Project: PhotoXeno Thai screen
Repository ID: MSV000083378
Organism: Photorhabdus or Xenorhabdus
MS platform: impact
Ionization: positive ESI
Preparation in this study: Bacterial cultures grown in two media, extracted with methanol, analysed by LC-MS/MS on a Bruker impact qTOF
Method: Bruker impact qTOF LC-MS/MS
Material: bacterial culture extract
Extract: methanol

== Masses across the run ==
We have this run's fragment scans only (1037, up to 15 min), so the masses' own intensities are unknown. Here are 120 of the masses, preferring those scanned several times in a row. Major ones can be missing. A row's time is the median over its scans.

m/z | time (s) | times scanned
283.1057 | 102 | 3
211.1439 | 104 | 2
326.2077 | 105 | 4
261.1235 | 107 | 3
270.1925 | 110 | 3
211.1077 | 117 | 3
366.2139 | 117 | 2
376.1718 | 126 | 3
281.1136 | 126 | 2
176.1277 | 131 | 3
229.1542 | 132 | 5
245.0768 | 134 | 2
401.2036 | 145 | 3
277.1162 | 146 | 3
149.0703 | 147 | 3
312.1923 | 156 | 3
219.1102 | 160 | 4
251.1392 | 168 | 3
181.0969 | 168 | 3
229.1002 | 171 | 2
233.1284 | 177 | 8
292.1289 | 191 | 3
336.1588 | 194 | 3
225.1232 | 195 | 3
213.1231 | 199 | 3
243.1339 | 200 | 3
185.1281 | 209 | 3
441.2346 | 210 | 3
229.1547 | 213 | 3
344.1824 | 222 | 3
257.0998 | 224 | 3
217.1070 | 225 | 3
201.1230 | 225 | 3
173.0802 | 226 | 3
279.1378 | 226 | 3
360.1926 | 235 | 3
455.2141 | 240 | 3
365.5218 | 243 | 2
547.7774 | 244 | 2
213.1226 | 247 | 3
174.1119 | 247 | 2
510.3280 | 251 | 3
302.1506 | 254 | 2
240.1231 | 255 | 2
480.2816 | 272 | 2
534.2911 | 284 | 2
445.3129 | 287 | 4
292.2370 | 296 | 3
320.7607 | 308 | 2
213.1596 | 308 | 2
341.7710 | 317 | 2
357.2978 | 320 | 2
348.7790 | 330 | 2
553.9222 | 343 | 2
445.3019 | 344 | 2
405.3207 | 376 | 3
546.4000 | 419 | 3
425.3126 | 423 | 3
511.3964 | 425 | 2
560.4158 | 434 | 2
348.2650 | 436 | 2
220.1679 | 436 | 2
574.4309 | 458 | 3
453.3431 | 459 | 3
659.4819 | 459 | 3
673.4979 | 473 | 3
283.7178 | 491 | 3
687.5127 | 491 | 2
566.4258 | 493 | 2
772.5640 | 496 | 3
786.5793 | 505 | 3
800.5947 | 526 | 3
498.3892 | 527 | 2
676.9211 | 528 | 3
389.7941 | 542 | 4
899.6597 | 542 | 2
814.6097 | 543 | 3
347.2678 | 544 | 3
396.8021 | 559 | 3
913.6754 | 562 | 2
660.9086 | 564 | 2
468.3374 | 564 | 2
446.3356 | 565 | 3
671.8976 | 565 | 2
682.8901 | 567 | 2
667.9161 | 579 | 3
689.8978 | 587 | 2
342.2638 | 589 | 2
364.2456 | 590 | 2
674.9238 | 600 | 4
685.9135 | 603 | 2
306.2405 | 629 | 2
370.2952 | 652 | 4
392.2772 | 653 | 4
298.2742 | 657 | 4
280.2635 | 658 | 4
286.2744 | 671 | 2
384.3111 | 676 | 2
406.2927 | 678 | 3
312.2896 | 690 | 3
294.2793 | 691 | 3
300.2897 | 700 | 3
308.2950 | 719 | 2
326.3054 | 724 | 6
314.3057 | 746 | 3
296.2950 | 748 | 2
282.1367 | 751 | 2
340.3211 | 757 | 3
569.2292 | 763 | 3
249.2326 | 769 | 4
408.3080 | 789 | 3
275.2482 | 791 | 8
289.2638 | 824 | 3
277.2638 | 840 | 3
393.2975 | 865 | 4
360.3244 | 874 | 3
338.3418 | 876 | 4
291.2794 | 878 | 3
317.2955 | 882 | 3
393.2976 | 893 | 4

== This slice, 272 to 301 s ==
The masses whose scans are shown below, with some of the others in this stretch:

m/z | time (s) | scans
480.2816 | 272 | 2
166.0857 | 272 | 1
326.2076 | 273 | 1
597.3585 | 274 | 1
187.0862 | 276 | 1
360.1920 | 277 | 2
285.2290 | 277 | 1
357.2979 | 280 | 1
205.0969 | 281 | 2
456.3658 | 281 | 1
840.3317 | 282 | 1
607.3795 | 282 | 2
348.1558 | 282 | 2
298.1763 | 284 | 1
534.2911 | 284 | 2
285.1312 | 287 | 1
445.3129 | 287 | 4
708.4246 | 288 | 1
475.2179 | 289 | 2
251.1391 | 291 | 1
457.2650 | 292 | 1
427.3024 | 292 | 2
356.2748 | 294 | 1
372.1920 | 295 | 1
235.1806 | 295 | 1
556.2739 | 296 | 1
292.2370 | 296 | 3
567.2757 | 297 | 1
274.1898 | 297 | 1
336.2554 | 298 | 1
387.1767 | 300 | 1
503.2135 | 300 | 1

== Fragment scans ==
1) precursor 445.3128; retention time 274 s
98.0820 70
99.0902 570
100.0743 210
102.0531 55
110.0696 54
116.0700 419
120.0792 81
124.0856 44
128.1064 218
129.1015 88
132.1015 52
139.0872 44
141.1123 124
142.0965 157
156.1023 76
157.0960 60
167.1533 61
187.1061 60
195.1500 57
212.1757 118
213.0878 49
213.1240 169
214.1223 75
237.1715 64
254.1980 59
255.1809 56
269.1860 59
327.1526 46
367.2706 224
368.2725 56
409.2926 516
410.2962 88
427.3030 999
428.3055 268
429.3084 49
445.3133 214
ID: Ion formula probably C20H41N6O5+. Another ion of the same compound would help confirm this.
Fragment ions: m/z 99.0902 C5H11N2+; m/z 100.0743 C5H10NO+; m/z 110.0696 C5H8N3+; m/z 116.0700 C5H10NO2+; m/z 120.0792 C8H10N+; m/z 124.0856 C6H10N3+; m/z 128.1064 C7H14NO+; m/z 132.1015 C6H14NO2+; m/z 139.0872 C7H11N2O+; m/z 141.1123 C6H13N4+; m/z 142.0965 C6H12N3O+; m/z 156.1023 C8H14NO2+; m/z 157.0960 C7H13N2O2+; m/z 167.1533 C10H19N2+; m/z 187.1061 C8H15N2O3+; m/z 195.1500 C11H19N2O+; m/z 212.1757 C11H22N3O+; m/z 214.1223 C14H16NO+; m/z 237.1715 C12H21N4O+; m/z 254.1980 C12H24N5O+; m/z 255.1809 C12H23N4O2+; m/z 367.2706 C19H35N4O3+ loss of CH6N2O2; m/z 409.2926 C20H37N6O3+ loss of 2 H2O; m/z 427.3030 C20H39N6O4+ loss of H2O; m/z 445.3133 precursor

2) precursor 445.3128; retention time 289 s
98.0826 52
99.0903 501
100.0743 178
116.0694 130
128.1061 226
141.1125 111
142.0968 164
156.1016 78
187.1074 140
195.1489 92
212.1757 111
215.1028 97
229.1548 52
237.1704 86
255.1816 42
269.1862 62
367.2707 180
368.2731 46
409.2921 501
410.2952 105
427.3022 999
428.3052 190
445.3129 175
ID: Ion formula probably C20H41N6O5+. Another ion of the same compound would help confirm this.
Fragment ions: m/z 99.0903 C5H11N2+; m/z 100.0743 C5H10NO+; m/z 116.0694 C5H10NO2+; m/z 128.1061 C7H14NO+; m/z 141.1125 C6H13N4+; m/z 142.0968 C6H12N3O+; m/z 156.1016 C8H14NO2+; m/z 187.1074 C8H15N2O3+; m/z 195.1489 C11H19N2O+; m/z 212.1757 C11H22N3O+; m/z 367.2707 C19H35N4O3+ loss of CH6N2O2; m/z 409.2921 C20H37N6O3+ loss of 2 H2O; m/z 427.3022 C20H39N6O4+ loss of H2O; m/z 445.3129 precursor

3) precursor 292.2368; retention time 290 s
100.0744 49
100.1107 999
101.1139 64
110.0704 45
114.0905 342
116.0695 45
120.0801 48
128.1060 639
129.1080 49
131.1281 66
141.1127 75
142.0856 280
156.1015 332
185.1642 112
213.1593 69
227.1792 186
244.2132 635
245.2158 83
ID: Small ions: 131.1281 C5H15N4+, 100.1107 C6H14N+.

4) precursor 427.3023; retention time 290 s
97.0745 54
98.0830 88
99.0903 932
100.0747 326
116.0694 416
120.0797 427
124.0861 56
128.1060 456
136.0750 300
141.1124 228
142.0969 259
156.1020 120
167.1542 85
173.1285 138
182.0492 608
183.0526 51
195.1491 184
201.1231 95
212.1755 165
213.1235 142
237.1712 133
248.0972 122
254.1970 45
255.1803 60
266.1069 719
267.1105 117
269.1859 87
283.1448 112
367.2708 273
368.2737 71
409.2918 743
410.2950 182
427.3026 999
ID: C20H39N6O4+; most likely C20H38N6O4 as [M+H]+. No structure assigned. A better scan would help confirm this.
Chance of each structure for C20H38N6O4 [M+H]+: leupeptin, CC(=O)NC(CC(C)C)C(=O)NC(CC(C)C)C(=O)NC(C=O)CCCNC(=N)N 0.11; something else 0.89
Fragment ions: m/z 97.0745 C5H9N2+; m/z 99.0903 C5H11N2+; m/z 100.0747 C5H10NO+; m/z 116.0694 C5H10NO2+; m/z 120.0797 C8H10N+; m/z 124.0861 C6H10N3+; m/z 128.1060 C7H14NO+; m/z 136.0750 C8H10NO+; m/z 141.1124 C6H13N4+; m/z 142.0969 C6H12N3O+; m/z 156.1020 C8H14NO2+; m/z 167.1542 C10H19N2+; m/z 173.1285 C8H17N2O2+; m/z 195.1491 C11H19N2O+; m/z 201.1231 C9H17N2O3+; m/z 212.1755 C11H22N3O+; m/z 213.1235 C10H17N2O3+; m/z 237.1712 C12H21N4O+; m/z 254.1970 C12H24N5O+; m/z 255.1803 C12H23N4O2+; m/z 367.2708 C19H35N4O3+ loss of CH4N2O; m/z 409.2918 C20H37N6O3+ loss of H2O; m/z 427.3026 precursor

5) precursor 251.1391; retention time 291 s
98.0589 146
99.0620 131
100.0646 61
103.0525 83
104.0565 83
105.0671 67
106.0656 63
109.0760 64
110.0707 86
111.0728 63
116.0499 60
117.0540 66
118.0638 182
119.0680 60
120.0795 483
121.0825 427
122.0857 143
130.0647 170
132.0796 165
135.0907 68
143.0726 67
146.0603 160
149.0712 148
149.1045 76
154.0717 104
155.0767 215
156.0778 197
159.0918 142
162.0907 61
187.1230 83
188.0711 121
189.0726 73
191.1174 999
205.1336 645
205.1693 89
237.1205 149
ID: Neutral losses: CH2O2 to 205.1336, C2H4O2 to 191.1174. Small ions: 109.0760 C6H9N2+. Tentative formulas, best first: C13H19N2O3+ 0.43.

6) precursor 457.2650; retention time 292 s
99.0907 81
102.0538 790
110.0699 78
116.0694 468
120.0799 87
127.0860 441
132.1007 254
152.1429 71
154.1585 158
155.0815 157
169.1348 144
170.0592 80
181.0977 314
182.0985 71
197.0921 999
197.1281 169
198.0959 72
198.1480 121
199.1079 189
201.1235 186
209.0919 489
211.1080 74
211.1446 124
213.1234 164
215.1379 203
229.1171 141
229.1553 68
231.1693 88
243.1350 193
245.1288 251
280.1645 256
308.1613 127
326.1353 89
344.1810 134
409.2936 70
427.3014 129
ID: C21H37N4O7+; most likely C21H36N4O7 as [M+H]+. No structure assigned. A better scan would help confirm this.
Fragment ions: m/z 99.0907 C5H11N2+; m/z 102.0538 C4H8NO2+; m/z 110.0699 C5H8N3+; m/z 116.0694 C5H10NO2+; m/z 120.0799 C8H10N+; m/z 127.0860 C6H11N2O+; m/z 132.1007 C6H14NO2+; m/z 152.1429 C10H18N+; m/z 154.1585 C10H20N+; m/z 155.0815 C7H11N2O2+; m/z 170.0592 C11H8NO+; m/z 181.0977 C9H13N2O2+; m/z 197.0921 C9H13N2O3+; m/z 197.1281 C10H17N2O2+; m/z 198.1480 C11H20NO2+; m/z 199.1079 C9H15N2O3+; m/z 201.1235 C9H17N2O3+; m/z 209.0919 C10H13N2O3+; m/z 213.1234 C10H17N2O3+; m/z 215.1379 C10H19N2O3+; m/z 229.1171 C10H17N2O4+; m/z 231.1693 C11H23N2O3+; m/z 280.1645 C14H22N3O3+; m/z 326.1353 C14H20N3O6+

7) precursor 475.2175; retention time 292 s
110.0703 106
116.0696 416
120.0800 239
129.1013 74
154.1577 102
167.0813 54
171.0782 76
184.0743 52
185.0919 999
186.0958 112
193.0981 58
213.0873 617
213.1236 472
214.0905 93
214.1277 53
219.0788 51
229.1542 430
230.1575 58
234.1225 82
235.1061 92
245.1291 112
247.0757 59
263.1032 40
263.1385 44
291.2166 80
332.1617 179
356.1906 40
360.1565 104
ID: C23H31N4O7+; most likely C23H30N4O7 as [M+H]+. No structure assigned. Likely class: Polypeptides.
Chance of each structure for C23H30N4O7 [M+H]+: NC(CC(=O)O)C(=O)N1CCCC1C(=O)NC(Cc1ccccc1)C(=O)N1CCCC1C(=O)O (in silico) 0.13; something else 0.87
Fragment ions: m/z 110.0703 C5H8N3+; m/z 116.0696 C5H10NO2+; m/z 120.0800 C8H10N+; m/z 154.1577 C10H20N+; m/z 167.0813 C8H11N2O2+; m/z 185.0919 C8H13N2O3+; m/z 219.0788 C16H11O+; m/z 229.1542 C11H21N2O3+; m/z 234.1225 C12H16N3O2+; m/z 235.1061 C12H15N2O3+; m/z 247.0757 C17H11O2+; m/z 291.2166 C16H27N4O+

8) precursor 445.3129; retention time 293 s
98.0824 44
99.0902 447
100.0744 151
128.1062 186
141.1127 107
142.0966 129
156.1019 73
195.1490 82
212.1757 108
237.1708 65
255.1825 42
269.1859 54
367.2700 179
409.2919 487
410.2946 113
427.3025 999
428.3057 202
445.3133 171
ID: Ion formula probably C20H41N6O5+. Another ion of the same compound would help confirm this.
Fragment ions: m/z 99.0902 C5H11N2+; m/z 100.0744 C5H10NO+; m/z 128.1062 C7H14NO+; m/z 141.1127 C6H13N4+; m/z 142.0966 C6H12N3O+; m/z 156.1019 C8H14NO2+; m/z 195.1490 C11H19N2O+; m/z 212.1757 C11H22N3O+; m/z 367.2700 C19H35N4O3+ loss of CH6N2O2; m/z 409.2919 C20H37N6O3+ loss of 2 H2O; m/z 427.3025 C20H39N6O4+ loss of H2O; m/z 445.3133 precursor

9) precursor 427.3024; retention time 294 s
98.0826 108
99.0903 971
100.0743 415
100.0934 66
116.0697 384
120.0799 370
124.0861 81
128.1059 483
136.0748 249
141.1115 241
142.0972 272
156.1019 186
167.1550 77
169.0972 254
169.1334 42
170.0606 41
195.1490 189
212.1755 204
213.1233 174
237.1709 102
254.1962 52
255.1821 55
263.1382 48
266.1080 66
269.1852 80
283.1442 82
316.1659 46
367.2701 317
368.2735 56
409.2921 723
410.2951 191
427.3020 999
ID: Likely leupeptin, CC(=O)NC(CC(C)C)C(=O)NC(CC(C)C)C(=O)NC(C=O)CCCNC(=N)N or a close isomer (C20H38N6O4, [M+H]+).
Chance of each structure for C20H38N6O4 [M+H]+: leupeptin, CC(=O)NC(CC(C)C)C(=O)NC(CC(C)C)C(=O)NC(C=O)CCCNC(=N)N 0.23; Acetyl-leucyl-isoleucyl-argininal, CCC(C)C(NC(=O)C(CC(C)C)NC(C)=O)C(=O)NC(C=O)CCCNC(=N)N 0.03; something else 0.74
Fragment ions: m/z 99.0903 C5H11N2+; m/z 100.0743 C5H10NO+; m/z 116.0697 C5H10NO2+; m/z 120.0799 C8H10N+; m/z 124.0861 C6H10N3+; m/z 128.1059 C7H14NO+; m/z 136.0748 C8H10NO+; m/z 141.1115 C6H13N4+; m/z 142.0972 C6H12N3O+; m/z 156.1019 C8H14NO2+; m/z 167.1550 C10H19N2+; m/z 169.0972 C8H13N2O2+; m/z 169.1334 C9H17N2O+; m/z 170.0606 C11H8NO+; m/z 195.1490 C11H19N2O+; m/z 212.1755 C11H22N3O+; m/z 213.1233 C10H17N2O3+; m/z 237.1709 C12H21N4O+; m/z 254.1962 C12H24N5O+; m/z 367.2701 C19H35N4O3+ loss of CH4N2O; m/z 409.2921 C20H37N6O3+ loss of H2O; m/z 427.3020 precursor

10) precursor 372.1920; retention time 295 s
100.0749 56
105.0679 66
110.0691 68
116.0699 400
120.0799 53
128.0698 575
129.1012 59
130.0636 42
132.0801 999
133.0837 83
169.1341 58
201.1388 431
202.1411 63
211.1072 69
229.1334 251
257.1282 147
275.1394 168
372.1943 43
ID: Ion formula probably C20H26N3O4+.
Fragment ions: m/z 100.0749 C5H10NO+; m/z 105.0679 C8H9+; m/z 110.0691 C5H8N3+; m/z 116.0699 C5H10NO2+; m/z 120.0799 C8H10N+; m/z 128.0698 C6H10NO2+; m/z 130.0636 C9H8N+; m/z 132.0801 C9H10N+; m/z 169.1341 C9H17N2O+; m/z 201.1388 C13H17N2+; m/z 211.1072 C10H15N2O3+; m/z 229.1334 C14H17N2O+; m/z 257.1282 C15H17N2O2+; m/z 275.1394 C15H19N2O3+ loss of C5H7NO

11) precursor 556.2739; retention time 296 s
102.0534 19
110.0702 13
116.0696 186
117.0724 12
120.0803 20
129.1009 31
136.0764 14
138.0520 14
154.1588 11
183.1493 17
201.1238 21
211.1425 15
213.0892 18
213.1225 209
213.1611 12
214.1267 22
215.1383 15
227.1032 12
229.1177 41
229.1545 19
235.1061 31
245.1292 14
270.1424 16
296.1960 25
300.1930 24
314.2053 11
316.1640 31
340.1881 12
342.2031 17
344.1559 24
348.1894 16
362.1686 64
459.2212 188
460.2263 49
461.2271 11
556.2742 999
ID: C26H39N5NaO7+; most likely C26H39N5O7 as [M+Na]+. No structure assigned.
Fragment ions: m/z 102.0534 C4H8NO2+; m/z 110.0702 C5H8N3+; m/z 116.0696 C5H10NO2+; m/z 120.0803 C8H10N+; m/z 136.0764 C8H10NO+; m/z 154.1588 C10H20N+; m/z 183.1493 C10H19N2O+; m/z 556.2742 precursor

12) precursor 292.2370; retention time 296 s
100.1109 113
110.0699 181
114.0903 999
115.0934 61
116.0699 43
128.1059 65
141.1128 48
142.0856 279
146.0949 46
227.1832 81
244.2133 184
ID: Small ions: 100.1109 C6H14N+. Tentative formulas, best first: C17H30N3O+ 0.12.

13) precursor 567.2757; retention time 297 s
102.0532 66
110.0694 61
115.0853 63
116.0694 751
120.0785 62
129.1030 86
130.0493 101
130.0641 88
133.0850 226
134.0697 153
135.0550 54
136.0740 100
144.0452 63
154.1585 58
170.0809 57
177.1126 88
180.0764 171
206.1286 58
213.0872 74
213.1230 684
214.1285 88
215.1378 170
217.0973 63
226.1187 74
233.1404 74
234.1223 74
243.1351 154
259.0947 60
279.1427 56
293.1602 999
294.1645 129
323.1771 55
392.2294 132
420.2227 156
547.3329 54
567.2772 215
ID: Small ions: 154.1585 C10H20N+, 116.0694 C5H10NO2+, 115.0853 C5H11N2O+, 102.0532 C4H8NO2+.

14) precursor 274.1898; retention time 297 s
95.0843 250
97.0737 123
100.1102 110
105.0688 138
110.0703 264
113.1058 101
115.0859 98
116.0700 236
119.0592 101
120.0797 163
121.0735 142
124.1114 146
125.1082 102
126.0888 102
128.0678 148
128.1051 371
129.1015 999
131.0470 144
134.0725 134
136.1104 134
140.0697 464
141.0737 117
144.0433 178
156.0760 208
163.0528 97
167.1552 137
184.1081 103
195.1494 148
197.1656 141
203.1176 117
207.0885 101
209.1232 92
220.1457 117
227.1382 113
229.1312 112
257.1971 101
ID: Neutral losses: C2H7N to 229.1312. Small ions: 167.1552 C10H19N2+, 125.1082 C7H13N2+, 115.0859 C5H11N2O+, 113.1058 C6H13N2+, 100.1102 C6H14N+.

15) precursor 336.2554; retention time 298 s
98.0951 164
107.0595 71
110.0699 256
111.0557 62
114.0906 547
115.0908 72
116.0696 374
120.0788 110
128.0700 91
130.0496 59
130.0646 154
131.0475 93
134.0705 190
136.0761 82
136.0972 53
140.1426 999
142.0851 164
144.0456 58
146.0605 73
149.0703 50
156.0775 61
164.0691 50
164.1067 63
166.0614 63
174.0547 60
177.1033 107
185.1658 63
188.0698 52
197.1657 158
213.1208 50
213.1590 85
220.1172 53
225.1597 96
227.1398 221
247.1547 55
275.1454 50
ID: Small ions: 140.1426 C9H18N+, 116.0696 C5H10NO2+, 111.0557 C5H7N2O+, 98.0951 C6H12N+.

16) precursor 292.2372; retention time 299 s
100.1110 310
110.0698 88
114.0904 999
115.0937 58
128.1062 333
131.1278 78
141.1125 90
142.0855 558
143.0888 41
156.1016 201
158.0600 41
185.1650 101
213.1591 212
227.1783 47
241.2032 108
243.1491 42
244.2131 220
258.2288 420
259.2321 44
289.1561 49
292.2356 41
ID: Small ions: 100.1110 C6H14N+.

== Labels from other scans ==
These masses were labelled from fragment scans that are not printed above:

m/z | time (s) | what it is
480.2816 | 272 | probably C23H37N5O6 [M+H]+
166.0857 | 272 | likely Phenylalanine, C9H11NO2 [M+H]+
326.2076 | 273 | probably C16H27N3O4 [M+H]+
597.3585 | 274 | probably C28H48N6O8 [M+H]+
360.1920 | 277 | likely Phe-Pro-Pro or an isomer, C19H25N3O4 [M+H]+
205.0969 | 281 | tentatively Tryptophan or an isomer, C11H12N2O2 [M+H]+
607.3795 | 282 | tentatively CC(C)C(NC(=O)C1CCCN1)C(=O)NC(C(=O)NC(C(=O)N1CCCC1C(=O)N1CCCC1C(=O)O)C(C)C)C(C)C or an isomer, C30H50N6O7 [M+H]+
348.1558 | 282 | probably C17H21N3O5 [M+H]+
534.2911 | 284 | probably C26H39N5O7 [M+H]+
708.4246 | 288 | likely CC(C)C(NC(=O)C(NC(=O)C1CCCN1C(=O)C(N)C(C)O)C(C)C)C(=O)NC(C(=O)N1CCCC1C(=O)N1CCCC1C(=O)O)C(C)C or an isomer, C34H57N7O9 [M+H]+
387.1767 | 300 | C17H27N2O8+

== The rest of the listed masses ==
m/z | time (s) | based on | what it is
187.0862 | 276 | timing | probably [M+H-H2O]+ of the molecule that gives 205.0969 (tentatively Tryptophan or an isomer)
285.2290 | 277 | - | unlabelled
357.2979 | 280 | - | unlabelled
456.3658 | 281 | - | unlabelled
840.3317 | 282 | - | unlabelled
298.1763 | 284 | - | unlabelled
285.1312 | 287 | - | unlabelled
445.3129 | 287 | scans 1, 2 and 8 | tentatively C20H41N6O5+
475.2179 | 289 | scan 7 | probably C23H30N4O7 [M+H]+
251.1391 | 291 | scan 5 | unlabelled
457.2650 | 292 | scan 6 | probably C21H36N4O7 [M+H]+
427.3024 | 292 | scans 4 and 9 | likely leupeptin or an isomer, C20H38N6O4 [M+H]+
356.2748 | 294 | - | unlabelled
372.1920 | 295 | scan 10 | tentatively C20H26N3O4+
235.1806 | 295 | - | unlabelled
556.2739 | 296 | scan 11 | probably C26H39N5O7 [M+Na]+
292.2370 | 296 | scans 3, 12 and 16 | unlabelled
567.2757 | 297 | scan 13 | unlabelled
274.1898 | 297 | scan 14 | unlabelled
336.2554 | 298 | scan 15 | unlabelled
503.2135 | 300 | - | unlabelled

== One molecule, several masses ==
- At 281 s, 2 masses probably come from one molecule, tentatively Tryptophan or an isomer (C11H12N2O2): 205.0969 [M+H]+ and 187.0862 [M+H-H2O]+.